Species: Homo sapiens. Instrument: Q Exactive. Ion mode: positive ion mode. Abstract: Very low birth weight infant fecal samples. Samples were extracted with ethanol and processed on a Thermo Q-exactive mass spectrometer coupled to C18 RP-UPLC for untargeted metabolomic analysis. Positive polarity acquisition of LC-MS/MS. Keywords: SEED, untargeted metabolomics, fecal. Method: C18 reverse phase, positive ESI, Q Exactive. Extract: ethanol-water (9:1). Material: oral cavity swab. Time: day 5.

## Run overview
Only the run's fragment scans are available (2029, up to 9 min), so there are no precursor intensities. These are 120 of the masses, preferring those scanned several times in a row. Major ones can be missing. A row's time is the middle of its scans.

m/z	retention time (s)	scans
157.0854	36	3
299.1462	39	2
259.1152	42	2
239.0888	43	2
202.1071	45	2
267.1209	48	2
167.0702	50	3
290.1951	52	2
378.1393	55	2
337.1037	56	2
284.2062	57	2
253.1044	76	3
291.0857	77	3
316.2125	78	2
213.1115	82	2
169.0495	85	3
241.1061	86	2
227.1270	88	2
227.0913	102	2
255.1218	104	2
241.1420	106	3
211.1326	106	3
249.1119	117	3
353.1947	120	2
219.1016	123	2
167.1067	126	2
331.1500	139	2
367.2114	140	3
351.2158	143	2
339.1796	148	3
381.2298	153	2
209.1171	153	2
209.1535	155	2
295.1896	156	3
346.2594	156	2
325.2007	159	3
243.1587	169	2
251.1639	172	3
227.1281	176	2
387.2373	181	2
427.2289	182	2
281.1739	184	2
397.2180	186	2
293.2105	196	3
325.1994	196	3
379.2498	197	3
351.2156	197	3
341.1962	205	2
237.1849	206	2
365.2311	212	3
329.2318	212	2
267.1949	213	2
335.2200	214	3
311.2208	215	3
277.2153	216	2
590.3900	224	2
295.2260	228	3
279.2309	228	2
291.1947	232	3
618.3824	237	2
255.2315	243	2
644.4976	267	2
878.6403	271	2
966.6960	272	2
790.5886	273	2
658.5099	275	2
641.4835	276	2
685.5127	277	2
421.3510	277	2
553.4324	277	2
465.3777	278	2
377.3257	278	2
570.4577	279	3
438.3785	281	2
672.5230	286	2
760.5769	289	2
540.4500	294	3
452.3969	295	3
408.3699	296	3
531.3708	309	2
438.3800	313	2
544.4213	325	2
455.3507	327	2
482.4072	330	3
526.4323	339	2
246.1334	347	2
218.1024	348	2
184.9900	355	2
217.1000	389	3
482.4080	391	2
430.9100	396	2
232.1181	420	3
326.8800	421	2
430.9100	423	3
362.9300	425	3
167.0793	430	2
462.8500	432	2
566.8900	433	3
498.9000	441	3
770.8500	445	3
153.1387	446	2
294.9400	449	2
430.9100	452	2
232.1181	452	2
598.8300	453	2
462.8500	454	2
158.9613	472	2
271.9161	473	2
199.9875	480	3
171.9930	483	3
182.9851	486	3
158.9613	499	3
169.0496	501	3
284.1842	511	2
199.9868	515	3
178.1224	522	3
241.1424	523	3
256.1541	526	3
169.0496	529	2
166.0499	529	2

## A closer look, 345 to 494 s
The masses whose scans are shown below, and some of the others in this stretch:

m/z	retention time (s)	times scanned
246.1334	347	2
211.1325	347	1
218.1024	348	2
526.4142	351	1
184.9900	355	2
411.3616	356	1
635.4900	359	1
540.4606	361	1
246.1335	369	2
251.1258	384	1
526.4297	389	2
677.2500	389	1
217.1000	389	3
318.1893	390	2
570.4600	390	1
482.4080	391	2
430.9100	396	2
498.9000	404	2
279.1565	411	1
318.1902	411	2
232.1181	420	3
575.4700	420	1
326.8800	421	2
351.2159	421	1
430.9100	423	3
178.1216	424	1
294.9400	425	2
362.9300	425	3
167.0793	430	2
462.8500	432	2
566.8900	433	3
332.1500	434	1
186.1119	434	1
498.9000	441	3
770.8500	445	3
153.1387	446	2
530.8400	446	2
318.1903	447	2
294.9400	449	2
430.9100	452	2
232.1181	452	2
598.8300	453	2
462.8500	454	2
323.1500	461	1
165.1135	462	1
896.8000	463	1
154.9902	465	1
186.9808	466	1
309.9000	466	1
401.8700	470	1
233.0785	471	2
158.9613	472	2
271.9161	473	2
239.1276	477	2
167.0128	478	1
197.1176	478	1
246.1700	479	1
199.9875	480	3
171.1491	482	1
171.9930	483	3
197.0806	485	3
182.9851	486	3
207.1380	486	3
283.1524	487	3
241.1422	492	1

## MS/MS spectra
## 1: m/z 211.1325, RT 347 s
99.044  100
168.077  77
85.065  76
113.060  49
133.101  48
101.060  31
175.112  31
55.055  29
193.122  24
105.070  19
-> Ion C12H19O3+, likely [M+H]+ of C12H18O3; structure open.
Peak formulas, by exact mass:
193.122: C12H17O2+ loss of H2O
175.112: C12H15O+ loss of 2 H2O
133.101: C10H13+ loss of C2H6O3
113.060: C6H9O2+ loss of C6H10O
105.070: C8H9+ loss of C4H10O3
101.060: C5H9O2+ loss of C7H10O
99.044: C5H7O2+ loss of C7H12O
85.065: C5H9O+ loss of C7H10O2
55.055: C4H7+ loss of C8H12O3

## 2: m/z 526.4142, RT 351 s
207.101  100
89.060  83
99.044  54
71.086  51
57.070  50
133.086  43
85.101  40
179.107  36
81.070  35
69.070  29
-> By mass alone: 89.060 C4H9O2+, 85.101 C6H13+, 81.070 C6H9+, 71.086 C5H11+, 69.070 C5H9+, 57.070 C4H9+. Commonly read as 89.060 (polyethylene glycol unit), though other structures fit.

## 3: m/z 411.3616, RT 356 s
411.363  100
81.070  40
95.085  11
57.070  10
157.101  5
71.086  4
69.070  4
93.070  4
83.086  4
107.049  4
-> Tentatively Stigmasta-3,5-dien-7-one, CCC(CCC(C)C1CCC2C3C(=O)C=C4C=CCCC4(C)C3CCC12C)C(C)C (C29H46O, [M+H]+). Likely class: Steroids and steroid derivatives.
Candidates for C29H46O [M+H]+, with the chance of each:
Stigmasta-3,5-dien-7-one, CCC(CCC(C)C1CCC2C3C(=O)C=C4C=CCCC4(C)C3CCC12C)C(C)C (0.52)
Stigmasta-4,6-dien-3-one, CCC(CCC(C)C1CCC2C3C=CC4=CC(=O)CCC4(C)C3CCC12C)C(C)C (0.06)
CCC(CCC(C)C1CCC2C3CC(=O)C4=CC=CCC4(C)C3CCC12C)C(C)C (0.05)
not listed (0.37)
Peak formulas, by exact mass:
411.363: C29H47O+ precursor
157.101: C12H13+
107.049: C7H7O+
95.085: C7H11+
93.070: C7H9+
83.086: C6H11+
81.070: C6H9+
71.086: C5H11+
69.070: C5H9+
57.070: C4H9+

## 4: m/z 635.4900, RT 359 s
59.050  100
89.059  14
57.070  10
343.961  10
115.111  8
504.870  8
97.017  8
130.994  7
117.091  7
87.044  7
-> By mass alone: 89.059 C4H9O2+, 87.044 C4H7O2+, 59.050 C3H7O+, 57.070 C4H9+.

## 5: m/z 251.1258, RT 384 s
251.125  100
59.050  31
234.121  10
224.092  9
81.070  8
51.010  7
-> Tentative composition C12H20NaO4+.
Candidates for C12H20O4 [M+Na]+, with the chance of each:
(2-propanoyloxycyclohexyl) propanoate, CCC(=O)OC1CCCCC1OC(=O)CC (0.15)
not listed (0.85)
Peak formulas, by exact mass:
251.125: C12H20NaO4+ precursor
81.070: C6H9+ loss of C6H11NaO4
59.050: C3H7O+ loss of C9H13NaO3

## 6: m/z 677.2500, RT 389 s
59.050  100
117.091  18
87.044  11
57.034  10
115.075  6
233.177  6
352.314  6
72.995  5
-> By mass alone: 87.044 C4H7O2+, 59.050 C3H7O+, 57.034 C3H5O+.

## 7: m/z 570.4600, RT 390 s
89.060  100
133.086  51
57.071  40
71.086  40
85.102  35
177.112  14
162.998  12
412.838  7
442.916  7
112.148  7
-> Tentatively CCCCCCCCCCCCCOCCOCCOCCOCCOCCOCCOCCOCCO or a related isomer (C29H60O9, [M+NH4]+). Likely class: Organooxygen compounds.
Peak formulas, by exact mass:
177.112: C8H17O4+
133.086: C6H13O3+
89.060: C4H9O2+
85.102: C6H13+
71.086: C5H11+
57.071: C4H9+

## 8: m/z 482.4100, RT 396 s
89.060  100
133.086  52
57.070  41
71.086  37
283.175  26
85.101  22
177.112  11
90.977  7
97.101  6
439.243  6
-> By mass alone: 97.101 C7H13+, 89.060 C4H9O2+, 85.101 C6H13+, 71.086 C5H11+, 57.070 C4H9+. Commonly read as 89.060 (polyethylene glycol unit), though other structures fit.

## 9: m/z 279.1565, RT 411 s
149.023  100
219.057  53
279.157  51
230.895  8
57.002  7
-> Tentative composition C14H24NaO4+.

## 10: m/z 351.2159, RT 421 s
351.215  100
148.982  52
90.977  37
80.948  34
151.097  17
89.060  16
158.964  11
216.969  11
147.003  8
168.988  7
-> By mass alone: 89.060 C4H9O2+. Commonly read as 89.060 (polyethylene glycol unit), though other structures fit.

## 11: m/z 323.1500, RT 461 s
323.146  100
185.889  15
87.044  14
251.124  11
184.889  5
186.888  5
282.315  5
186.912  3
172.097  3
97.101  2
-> By mass alone: 97.101 C7H13+, 87.044 C4H7O2+.

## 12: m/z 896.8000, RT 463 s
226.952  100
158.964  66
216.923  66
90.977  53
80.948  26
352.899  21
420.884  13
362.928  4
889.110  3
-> Reads as salt cluster ion (C12H12O24ClNa14+).

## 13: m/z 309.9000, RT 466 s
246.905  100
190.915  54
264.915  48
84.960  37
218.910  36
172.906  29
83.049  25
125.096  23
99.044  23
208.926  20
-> Reads as inorganic or metal-containing ion.

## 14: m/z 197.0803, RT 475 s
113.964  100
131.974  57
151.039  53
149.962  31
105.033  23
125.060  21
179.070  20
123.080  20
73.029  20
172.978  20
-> Tentative composition C10H13O4+. Some main peaks are unassigned, so the spectrum may be mixed.

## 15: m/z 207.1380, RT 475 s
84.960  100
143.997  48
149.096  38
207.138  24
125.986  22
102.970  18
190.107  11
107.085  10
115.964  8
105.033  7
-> Ion C13H19O2+, likely [M+H]+ of C13H18O2; structure open. Some main peaks are unassigned, so the spectrum may be mixed.

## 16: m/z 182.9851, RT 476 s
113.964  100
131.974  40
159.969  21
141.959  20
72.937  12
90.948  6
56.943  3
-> Reads as inorganic or metal-containing ion.

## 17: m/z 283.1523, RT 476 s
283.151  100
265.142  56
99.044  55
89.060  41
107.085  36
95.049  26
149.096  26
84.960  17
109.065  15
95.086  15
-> Neutral losses: H2O to 265.142. By mass alone: 107.085 C8H11+, 95.086 C7H11+, 89.060 C4H9O2+. Commonly read as 89.060 (polyethylene glycol unit), though other structures fit.

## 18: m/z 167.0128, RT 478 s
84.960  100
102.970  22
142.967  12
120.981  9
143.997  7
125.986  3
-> Reads as inorganic or metal-containing ion.

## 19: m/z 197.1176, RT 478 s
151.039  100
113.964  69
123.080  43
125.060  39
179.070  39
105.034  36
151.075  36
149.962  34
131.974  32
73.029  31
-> Ion C11H17O3+, likely [M+H]+ of C11H16O3; structure open. Some main peaks are unassigned, so the spectrum may be mixed.

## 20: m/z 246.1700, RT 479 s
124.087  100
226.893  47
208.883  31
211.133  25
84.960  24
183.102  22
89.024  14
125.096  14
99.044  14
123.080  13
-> Composition C12H24NO4+; not identified further.

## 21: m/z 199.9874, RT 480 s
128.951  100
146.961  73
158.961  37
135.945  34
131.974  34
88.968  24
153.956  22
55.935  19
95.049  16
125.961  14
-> Reads as inorganic or metal-containing ion.

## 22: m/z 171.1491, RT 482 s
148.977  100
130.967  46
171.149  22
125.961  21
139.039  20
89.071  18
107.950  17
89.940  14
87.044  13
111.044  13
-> Tentative composition C9H19N2O+. Some main peaks are unassigned, so the spectrum may be mixed.

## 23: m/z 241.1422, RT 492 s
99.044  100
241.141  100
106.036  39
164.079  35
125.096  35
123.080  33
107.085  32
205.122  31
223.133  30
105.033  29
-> Neutral losses: H2O to 223.133, 2 H2O to 205.122. By mass alone: 107.085 C8H11+.

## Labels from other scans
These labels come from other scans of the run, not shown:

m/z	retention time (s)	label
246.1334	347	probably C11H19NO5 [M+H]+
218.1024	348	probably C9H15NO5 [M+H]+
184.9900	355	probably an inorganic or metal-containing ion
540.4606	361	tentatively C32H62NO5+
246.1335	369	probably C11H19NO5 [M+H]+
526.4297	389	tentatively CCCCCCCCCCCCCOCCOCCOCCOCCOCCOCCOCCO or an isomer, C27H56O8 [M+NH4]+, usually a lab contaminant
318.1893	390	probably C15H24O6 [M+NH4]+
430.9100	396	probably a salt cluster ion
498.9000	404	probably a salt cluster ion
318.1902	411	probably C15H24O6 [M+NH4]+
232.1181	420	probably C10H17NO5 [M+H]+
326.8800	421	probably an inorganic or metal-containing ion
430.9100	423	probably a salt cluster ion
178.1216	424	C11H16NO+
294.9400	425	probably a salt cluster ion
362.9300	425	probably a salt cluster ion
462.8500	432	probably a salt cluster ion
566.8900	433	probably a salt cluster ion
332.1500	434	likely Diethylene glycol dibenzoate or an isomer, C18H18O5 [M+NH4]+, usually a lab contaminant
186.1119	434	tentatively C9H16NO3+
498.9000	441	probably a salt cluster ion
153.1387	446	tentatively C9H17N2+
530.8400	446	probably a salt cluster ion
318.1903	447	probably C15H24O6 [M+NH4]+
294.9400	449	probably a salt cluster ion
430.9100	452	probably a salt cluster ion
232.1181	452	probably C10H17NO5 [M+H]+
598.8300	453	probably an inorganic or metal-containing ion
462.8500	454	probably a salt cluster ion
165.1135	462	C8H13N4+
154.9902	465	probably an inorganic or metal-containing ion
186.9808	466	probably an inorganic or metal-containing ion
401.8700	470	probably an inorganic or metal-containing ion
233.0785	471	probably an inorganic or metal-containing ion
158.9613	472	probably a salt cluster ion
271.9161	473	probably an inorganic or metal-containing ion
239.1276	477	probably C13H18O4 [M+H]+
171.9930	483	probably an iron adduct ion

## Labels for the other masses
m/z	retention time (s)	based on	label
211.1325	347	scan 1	probably C12H18O3 [M+H]+
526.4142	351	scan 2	unknown
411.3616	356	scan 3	tentatively Stigmasta-3,5-dien-7-one, C29H46O [M+H]+
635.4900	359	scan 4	unknown
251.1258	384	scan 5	tentatively C12H20NaO4+
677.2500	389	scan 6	unknown
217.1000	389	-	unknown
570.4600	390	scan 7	tentatively CCCCCCCCCCCCCOCCOCCOCCOCCOCCOCCOCCOCCO or an isomer, C29H60O9 [M+NH4]+, usually a lab contaminant
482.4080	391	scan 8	unknown
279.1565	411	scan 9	tentatively C14H24NaO4+
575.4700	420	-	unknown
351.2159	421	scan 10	unknown
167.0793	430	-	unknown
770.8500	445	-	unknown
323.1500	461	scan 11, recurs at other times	unknown (perhaps background, or a peak's tail)
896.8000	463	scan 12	probably a salt cluster ion
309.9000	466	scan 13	probably an inorganic or metal-containing ion
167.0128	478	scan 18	probably an inorganic or metal-containing ion
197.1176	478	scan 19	probably C11H16O3 [M+H]+ (the spectrum may be mixed)
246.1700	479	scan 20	probably C12H24NO4+
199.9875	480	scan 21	probably an inorganic or metal-containing ion
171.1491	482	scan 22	tentatively C9H19N2O+ (the spectrum may be mixed)
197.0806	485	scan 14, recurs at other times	tentatively C10H13O4+ (the spectrum may be mixed) (perhaps background, or a peak's tail)
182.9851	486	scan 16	probably an inorganic or metal-containing ion
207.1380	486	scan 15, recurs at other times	probably C13H18O2 [M+H]+ (the spectrum may be mixed) (perhaps background, or a peak's tail)
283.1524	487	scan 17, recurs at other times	unknown (perhaps background, or a peak's tail)
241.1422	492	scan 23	unknown